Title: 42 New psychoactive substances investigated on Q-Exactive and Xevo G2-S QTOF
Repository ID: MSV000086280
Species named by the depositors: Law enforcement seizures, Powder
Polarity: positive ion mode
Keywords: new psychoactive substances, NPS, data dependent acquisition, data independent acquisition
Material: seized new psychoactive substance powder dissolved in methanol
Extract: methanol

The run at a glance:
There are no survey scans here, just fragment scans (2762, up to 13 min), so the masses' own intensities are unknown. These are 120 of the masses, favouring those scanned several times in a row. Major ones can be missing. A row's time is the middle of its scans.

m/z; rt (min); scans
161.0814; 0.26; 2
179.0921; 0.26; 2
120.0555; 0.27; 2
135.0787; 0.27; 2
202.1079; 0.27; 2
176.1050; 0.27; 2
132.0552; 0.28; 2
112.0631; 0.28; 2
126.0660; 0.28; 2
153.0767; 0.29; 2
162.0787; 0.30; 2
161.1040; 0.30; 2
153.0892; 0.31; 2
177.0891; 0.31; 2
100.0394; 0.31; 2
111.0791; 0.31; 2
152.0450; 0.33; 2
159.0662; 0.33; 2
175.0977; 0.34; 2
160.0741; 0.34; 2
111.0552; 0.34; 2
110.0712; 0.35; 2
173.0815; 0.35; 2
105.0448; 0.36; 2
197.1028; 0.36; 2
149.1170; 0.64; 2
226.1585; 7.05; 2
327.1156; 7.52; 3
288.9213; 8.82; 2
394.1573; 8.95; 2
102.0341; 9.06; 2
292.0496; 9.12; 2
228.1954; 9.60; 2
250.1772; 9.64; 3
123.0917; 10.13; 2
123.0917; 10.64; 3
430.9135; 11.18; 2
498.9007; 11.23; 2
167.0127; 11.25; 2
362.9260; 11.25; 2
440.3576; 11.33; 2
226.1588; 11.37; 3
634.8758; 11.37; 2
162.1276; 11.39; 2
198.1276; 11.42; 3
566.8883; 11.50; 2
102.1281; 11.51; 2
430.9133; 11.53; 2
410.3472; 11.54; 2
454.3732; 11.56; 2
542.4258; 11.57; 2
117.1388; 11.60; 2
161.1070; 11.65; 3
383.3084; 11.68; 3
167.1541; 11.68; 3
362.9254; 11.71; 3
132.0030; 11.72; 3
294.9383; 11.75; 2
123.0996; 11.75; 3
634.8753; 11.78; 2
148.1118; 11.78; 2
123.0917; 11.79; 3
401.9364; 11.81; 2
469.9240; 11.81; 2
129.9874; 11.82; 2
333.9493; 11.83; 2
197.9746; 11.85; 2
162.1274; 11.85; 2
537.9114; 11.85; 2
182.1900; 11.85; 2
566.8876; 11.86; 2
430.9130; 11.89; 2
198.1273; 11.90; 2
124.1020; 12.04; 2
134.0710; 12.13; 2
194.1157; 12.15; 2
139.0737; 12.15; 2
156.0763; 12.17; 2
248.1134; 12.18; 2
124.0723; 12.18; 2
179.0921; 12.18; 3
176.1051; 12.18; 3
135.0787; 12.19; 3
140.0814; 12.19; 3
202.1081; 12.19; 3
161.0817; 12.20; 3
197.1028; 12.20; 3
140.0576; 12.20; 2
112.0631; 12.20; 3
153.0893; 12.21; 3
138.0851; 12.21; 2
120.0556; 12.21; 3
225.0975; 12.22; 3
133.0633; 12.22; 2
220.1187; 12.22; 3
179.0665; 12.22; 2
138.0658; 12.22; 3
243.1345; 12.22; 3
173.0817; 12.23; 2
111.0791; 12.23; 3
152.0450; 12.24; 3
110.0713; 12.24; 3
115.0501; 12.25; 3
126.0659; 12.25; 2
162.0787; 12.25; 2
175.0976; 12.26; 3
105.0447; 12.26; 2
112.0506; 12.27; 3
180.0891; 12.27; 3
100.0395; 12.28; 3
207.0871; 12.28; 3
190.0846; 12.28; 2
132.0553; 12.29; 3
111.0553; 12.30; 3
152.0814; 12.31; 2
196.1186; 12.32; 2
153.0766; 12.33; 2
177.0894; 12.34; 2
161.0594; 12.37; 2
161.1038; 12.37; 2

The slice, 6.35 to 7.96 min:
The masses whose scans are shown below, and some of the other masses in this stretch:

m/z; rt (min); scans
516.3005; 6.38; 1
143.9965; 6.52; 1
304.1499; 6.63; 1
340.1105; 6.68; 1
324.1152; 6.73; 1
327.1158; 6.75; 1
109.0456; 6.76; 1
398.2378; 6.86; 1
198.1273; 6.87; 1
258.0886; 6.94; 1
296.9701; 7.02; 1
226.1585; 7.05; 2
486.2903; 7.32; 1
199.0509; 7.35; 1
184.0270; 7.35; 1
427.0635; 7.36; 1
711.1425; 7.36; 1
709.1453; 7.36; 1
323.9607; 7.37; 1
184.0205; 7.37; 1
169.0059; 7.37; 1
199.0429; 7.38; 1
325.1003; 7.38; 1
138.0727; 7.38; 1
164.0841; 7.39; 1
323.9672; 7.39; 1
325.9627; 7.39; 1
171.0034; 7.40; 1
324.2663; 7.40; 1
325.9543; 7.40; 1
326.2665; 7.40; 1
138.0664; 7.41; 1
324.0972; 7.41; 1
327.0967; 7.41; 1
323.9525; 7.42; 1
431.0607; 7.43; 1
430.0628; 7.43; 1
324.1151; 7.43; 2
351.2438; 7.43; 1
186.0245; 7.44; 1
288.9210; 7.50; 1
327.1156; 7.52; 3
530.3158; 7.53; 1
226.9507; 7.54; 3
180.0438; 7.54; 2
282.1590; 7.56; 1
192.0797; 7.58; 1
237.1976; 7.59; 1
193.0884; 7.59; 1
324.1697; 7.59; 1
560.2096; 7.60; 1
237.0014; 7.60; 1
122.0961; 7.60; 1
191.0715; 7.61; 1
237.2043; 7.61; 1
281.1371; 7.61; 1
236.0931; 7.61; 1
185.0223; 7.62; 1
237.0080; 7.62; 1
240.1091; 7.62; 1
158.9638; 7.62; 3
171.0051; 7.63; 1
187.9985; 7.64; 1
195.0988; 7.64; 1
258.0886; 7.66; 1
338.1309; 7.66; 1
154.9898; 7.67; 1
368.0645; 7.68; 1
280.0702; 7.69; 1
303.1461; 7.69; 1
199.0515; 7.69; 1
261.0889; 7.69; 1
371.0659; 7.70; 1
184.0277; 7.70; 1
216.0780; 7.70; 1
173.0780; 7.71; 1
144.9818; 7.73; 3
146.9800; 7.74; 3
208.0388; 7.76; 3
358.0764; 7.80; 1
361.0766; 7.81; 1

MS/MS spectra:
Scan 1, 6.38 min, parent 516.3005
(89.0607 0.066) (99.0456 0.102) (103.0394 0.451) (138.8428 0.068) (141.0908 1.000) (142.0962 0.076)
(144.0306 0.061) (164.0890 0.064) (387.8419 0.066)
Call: Ion C22H46NO12+, likely [M+NH4]+ of C22H42O12; structure open. This scan alone may not settle the call. (p = 0.88).
Annotated peaks:
  89.0607: C4H9O2+
  99.0456: C5H7O2+
  103.0394: C4H7O3+
  141.0908: C8H13O2+

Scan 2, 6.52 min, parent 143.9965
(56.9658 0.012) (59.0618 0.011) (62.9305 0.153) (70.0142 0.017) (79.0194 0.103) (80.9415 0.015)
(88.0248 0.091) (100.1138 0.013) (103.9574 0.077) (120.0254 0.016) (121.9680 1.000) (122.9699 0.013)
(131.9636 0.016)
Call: Reads as inorganic or metal-containing ion. (p = 0.80)

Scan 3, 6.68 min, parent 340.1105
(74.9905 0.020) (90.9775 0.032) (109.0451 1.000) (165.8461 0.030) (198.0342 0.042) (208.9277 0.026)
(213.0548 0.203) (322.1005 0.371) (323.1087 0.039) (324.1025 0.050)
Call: Ion C17H20ClFNO3+, likely [M+H]+ of C17H19ClFNO3; structure open. (p = 0.72).
Annotated peaks:
  109.0451: C7H6F+
  322.1005: C17H18ClFNO2+ (loss of H2O)
Structure candidates for C17H19ClFNO3 [M+H]+, most likely first:
  COc1cc(C(O)CNCc2ccccc2F)c(OC)cc1Cl (in silico) (15%)
  none of these (85%)

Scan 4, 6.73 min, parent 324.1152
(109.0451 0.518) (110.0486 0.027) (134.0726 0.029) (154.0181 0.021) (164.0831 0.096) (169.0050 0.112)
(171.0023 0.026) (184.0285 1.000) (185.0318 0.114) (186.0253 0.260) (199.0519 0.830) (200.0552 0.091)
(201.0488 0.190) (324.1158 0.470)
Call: Composition C17H20ClFNO2+; not identified further. (p = 0.95).
Annotated peaks:
  109.0451: C7H6F+
  164.0831: C7H15ClNO+ (loss of C10H5FO)
  169.0050: C8H6ClO2+ (loss of C9H14FN)
  199.0519: C10H12ClO2+ (loss of C7H8FN)
  324.1158: C17H20ClFNO2+ precursor

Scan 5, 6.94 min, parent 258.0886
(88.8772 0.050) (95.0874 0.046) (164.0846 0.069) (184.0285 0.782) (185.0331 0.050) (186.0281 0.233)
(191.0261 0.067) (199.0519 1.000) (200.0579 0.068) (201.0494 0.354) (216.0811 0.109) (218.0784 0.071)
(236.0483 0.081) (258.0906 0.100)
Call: Reads as metal adduct ion. (p = 0.57)

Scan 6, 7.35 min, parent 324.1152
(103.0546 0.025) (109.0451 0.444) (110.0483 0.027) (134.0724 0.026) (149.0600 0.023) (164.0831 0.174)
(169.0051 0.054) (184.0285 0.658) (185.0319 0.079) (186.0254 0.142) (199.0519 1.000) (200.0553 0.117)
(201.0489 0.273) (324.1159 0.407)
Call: Likely 25C-NBF, COc1cc(CCNCc2ccccc2F)c(OC)cc1Cl (C17H19ClFNO2, [M+H]+). (p = 0.74). Likely class: Benzene and substituted derivatives.
Annotated peaks:
  109.0451: C7H6F+ fluorobenzyl
  164.0831: C7H15ClNO+ (loss of C10H5FO)
  169.0051: C8H6ClO2+ (loss of C9H14FN)
  199.0519: C10H12ClO2+ (piece *CCc1cc(OC)c(Cl)cc1OC)
  324.1159: C17H20ClFNO2+ precursor
Structure candidates for C17H19ClFNO2 [M+H]+, most likely first:
  25C-NBF, COc1cc(CCNCc2ccccc2F)c(OC)cc1Cl (74%)
  none of these (26%)

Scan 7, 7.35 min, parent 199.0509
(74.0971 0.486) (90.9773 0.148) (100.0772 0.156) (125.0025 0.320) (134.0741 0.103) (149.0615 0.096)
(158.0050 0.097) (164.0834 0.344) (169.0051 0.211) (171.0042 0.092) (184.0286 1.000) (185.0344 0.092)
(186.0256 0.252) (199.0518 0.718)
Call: No formula scored well. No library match.

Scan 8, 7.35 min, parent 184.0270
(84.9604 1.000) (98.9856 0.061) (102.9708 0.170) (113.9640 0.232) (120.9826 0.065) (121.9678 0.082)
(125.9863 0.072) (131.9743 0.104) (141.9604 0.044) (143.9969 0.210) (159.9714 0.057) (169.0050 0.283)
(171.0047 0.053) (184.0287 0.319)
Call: Reads as inorganic or metal-containing ion. (p = 0.80)

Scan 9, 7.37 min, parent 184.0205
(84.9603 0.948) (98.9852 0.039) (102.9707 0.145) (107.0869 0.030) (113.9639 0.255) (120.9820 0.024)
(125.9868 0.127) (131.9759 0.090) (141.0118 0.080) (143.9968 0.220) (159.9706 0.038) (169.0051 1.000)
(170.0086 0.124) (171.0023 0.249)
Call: Reads as inorganic or metal-containing ion. (p = 0.80)

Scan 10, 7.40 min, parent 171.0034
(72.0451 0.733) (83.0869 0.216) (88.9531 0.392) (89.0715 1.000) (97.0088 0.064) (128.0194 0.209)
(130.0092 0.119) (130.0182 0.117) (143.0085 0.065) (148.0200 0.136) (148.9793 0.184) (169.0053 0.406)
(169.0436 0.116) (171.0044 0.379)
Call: No formula scored well. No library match.

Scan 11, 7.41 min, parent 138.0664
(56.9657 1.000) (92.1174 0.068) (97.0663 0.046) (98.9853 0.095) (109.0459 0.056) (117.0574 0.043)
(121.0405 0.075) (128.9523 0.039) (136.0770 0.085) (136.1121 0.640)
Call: Ion formula probably C6H8N3O+. Much of the strong signal is not assigned to this ion.

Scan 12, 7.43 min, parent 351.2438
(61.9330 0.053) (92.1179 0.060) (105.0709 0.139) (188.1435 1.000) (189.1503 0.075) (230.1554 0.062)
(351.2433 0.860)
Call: Composition C23H31N2O+; not identified further. (p = 1.00). Likely class: Piperidines.
Annotated peaks:
  105.0709: C8H9+
  188.1435: C13H18N+ (loss of C10H13NO)
  230.1554: C15H20NO+ (loss of C8H11N)
  351.2433: C23H31N2O+ precursor

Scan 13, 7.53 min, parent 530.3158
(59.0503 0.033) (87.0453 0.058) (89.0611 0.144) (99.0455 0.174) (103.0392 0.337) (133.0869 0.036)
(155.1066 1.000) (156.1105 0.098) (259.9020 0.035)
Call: Ion C23H48NO12+, likely [M+NH4]+ of C23H44O12; structure open. (p = 0.82).
Annotated peaks:
  87.0453: C4H7O2+
  89.0611: C4H9O2+
  99.0455: C5H7O2+
  103.0392: C4H7O3+
  155.1066: C9H15O2+

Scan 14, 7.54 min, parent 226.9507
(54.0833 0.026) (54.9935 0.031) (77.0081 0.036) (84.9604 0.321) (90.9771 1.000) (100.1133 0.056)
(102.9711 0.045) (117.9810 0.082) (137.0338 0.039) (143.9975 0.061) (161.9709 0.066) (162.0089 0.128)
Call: Reads as salt cluster ion. (p = 0.80)

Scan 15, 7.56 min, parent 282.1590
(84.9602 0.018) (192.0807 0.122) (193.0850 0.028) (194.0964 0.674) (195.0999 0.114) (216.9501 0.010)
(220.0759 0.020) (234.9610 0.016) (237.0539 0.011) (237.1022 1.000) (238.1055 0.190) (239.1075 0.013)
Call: Ion C17H20N3O+, likely [M+H]+ of C17H19N3O; structure open. (p = 0.99).
Annotated peaks:
  192.0807: C14H10N+ (loss of C3H10N2O)
  194.0964: C14H12N+ (loss of C3H8N2O)
  237.1022: C15H13N2O+ (loss of C2H7N)
Structure candidates for C17H19N3O [M+H]+, most likely first:
  CN(C)C1Cc2ccccc2N(C(N)=O)c2ccccc21 (in silico) (14%)
  none of these (86%)

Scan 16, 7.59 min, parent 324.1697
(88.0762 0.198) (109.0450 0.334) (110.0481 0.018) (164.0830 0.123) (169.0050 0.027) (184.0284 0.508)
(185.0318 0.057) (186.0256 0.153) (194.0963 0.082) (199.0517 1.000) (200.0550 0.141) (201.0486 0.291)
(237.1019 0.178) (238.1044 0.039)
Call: Ion C19H22N3O2+, likely [M+H]+ of C19H21N3O2; structure open. This scan alone may not settle the call. (p = 0.76).
Annotated peaks:
  88.0762: C4H10NO+
  164.0830: C8H10N3O+ (loss of C11H12O)
  194.0963: C14H12N+ (loss of C5H10N2O2)
  199.0517: C11H7N2O2+ (loss of C8H15N)
  237.1019: C15H13N2O+ (loss of C4H9NO)

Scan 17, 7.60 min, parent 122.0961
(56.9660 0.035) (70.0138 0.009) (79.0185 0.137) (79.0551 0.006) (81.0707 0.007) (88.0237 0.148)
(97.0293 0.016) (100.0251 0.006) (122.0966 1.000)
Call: Composition C8H12N+; not identified further. This scan alone may not settle the call.

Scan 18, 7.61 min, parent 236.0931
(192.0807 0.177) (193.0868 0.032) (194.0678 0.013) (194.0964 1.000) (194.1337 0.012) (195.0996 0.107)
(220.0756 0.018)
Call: Candidate ion formulas, none certain: C12H14NO4+ 0.55. The first would be C12H13NO4 as [M+H]+. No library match.

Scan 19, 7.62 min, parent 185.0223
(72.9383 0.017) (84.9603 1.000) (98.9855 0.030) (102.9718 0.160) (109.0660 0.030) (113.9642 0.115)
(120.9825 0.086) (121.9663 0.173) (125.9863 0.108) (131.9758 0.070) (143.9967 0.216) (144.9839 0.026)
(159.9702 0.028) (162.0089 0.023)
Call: Reads as inorganic or metal-containing ion. (p = 0.80)

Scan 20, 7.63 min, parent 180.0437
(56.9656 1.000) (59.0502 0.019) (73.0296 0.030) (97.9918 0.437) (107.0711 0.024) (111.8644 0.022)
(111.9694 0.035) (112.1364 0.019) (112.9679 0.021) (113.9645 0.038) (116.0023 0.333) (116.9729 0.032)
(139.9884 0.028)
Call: Probably not a sample metabolite as such: calcium adduct ion, CaC6H10N3O+. (p = 0.90)

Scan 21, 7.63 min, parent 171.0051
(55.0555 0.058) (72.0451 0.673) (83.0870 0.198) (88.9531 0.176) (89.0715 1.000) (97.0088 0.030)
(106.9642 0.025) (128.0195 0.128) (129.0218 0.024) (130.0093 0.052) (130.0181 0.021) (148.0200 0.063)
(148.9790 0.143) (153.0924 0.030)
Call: No formula scored well. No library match.

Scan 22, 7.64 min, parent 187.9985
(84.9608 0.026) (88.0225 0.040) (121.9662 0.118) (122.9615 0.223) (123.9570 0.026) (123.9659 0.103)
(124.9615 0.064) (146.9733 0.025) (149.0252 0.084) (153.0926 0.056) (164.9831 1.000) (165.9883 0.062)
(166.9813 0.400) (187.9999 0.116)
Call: Reads as inorganic or metal-containing ion. (p = 0.80)

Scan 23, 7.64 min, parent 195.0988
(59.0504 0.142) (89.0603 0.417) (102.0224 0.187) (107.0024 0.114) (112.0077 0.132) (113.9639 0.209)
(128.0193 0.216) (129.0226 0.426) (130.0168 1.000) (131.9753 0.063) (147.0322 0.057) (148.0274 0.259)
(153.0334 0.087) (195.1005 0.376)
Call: Ion formula probably C9H16NaO3+. Another ion of the same compound would help confirm this.

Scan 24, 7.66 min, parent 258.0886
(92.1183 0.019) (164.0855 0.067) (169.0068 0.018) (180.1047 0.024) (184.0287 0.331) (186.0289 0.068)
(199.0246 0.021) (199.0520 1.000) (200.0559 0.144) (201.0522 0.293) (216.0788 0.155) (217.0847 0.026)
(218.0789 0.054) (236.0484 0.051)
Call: Reads as metal adduct ion. (p = 0.57)

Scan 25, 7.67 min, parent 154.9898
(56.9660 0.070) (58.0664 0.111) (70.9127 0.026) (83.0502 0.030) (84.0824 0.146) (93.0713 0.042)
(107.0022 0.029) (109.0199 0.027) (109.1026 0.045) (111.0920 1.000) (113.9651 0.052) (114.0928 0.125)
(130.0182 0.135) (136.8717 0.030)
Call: No formula scored well. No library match.

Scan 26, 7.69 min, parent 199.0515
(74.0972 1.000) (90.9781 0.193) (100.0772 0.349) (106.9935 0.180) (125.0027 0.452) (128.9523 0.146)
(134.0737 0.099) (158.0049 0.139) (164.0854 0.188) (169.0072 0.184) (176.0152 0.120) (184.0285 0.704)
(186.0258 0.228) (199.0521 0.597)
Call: No formula scored well. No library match.

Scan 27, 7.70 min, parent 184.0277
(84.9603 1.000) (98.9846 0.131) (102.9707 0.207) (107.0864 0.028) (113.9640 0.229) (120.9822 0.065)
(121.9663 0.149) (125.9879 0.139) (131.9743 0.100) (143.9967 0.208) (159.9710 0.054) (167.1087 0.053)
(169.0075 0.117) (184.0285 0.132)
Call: Reads as inorganic or metal-containing ion. (p = 0.80)

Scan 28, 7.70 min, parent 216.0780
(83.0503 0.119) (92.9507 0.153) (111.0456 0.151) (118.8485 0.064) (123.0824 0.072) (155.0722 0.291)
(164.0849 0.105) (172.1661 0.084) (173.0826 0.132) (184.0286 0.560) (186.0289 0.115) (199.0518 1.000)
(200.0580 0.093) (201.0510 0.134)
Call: Mass differences fit NH3 to 199.0518. Candidate ion formulas, none certain: C11H10N3O2+ 0.82; C10H15ClNO2+ 0.11. The first would be C11H9N3O2 as [M+H]+. Assuming C11H10N3O2+: peaks explained: 199.0518 C11H7N2O2+, 111.0456 C6H7O2+, 83.0503 C5H7O+. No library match.

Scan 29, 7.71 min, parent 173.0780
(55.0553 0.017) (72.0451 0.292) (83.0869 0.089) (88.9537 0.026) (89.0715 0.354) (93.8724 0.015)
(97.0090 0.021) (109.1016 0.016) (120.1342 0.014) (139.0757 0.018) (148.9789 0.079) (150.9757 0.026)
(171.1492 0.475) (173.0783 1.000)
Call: Composition C6H14NaO4+; not identified further. Another ion of the same compound would help confirm this. Much of the strong signal is not assigned to this ion.

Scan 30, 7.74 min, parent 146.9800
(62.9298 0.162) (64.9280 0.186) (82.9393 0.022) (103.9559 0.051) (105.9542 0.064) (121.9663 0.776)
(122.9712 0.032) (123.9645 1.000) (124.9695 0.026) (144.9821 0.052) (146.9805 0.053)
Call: Reads as inorganic or metal-containing ion. (p = 0.80)

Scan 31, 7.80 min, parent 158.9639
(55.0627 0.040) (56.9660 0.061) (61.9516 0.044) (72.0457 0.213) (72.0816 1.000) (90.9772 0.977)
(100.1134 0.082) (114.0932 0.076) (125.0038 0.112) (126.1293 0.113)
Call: No formula scored well. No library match.

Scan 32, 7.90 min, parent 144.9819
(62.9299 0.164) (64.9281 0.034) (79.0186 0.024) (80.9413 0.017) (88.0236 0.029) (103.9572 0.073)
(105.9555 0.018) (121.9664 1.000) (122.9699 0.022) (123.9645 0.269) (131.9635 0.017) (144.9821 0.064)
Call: Reads as inorganic or metal-containing ion. (p = 0.80)

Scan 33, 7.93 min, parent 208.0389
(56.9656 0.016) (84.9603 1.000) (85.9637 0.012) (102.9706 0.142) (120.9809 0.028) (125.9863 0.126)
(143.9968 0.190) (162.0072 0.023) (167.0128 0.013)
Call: Probably not a sample metabolite as such: calcium adduct ion, CaC7H10N3O2+. (p = 0.80)

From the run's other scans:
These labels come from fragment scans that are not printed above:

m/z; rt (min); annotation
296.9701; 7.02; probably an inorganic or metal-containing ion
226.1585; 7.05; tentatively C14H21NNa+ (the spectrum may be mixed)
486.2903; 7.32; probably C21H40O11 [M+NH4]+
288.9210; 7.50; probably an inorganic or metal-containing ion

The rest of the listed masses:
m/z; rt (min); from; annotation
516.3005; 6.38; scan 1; probably C22H42O12 [M+NH4]+
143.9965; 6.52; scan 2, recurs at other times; probably an inorganic or metal-containing ion (perhaps background, or a peak's tail)
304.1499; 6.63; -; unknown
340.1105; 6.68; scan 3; probably C17H19ClFNO3 [M+H]+
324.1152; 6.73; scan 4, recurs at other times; C17H20ClFNO2+ (perhaps background, or a peak's tail)
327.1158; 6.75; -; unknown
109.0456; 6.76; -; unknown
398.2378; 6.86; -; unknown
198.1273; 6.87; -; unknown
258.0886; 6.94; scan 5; probably a metal adduct ion
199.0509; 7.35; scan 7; unknown
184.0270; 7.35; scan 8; probably an inorganic or metal-containing ion
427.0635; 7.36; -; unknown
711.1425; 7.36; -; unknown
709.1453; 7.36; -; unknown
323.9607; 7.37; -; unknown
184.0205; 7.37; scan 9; probably an inorganic or metal-containing ion
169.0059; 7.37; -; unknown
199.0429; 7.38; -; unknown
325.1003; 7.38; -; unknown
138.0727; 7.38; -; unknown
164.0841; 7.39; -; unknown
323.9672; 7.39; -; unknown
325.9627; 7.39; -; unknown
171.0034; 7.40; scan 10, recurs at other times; unknown (perhaps background, or a peak's tail)
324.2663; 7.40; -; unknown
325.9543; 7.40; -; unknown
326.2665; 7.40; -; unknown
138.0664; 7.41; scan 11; tentatively C6H8N3O+ (the spectrum may be mixed)
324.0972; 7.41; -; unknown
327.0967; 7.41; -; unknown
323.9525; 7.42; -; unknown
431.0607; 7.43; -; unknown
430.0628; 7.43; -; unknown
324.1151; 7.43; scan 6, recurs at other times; likely 25C-NBF, C17H19ClFNO2 [M+H]+ (perhaps background, or a peak's tail)
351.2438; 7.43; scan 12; C23H31N2O+
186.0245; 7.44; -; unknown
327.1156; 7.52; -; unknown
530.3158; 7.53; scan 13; probably C23H44O12 [M+NH4]+
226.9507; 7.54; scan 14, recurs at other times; probably a salt cluster ion (perhaps background, or a peak's tail)
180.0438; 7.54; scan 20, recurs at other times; probably a calcium adduct ion (perhaps background, or a peak's tail)
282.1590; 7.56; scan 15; probably C17H19N3O [M+H]+
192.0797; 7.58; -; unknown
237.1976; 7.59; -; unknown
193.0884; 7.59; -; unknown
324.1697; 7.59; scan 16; probably C19H21N3O2 [M+H]+
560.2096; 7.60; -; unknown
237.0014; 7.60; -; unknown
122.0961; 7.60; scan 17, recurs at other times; probably C8H12N+ (perhaps background, or a peak's tail)
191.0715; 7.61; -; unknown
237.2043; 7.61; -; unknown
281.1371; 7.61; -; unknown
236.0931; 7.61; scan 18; unknown
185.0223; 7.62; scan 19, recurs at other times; probably an inorganic or metal-containing ion (perhaps background, or a peak's tail)
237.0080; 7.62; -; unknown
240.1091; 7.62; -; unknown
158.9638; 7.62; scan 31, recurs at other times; unknown (perhaps background, or a peak's tail)
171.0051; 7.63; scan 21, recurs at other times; unknown (perhaps background, or a peak's tail)
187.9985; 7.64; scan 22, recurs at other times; probably an inorganic or metal-containing ion (perhaps background, or a peak's tail)
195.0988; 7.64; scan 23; tentatively C9H16NaO3+
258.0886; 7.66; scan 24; probably a metal adduct ion
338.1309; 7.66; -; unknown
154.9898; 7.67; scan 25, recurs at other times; unknown (perhaps background, or a peak's tail)
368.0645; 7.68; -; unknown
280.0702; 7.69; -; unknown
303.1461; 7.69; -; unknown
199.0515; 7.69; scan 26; unknown
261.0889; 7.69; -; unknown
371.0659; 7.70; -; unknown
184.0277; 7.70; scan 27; probably an inorganic or metal-containing ion
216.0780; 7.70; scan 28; unknown
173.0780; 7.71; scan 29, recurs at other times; probably C6H14NaO4+ (the spectrum may be mixed) (perhaps background, or a peak's tail)
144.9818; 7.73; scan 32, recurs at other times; probably an inorganic or metal-containing ion (perhaps background, or a peak's tail)
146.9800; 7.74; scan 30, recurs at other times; probably an inorganic or metal-containing ion (perhaps background, or a peak's tail)
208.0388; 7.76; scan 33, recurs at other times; probably a calcium adduct ion (perhaps background, or a peak's tail)
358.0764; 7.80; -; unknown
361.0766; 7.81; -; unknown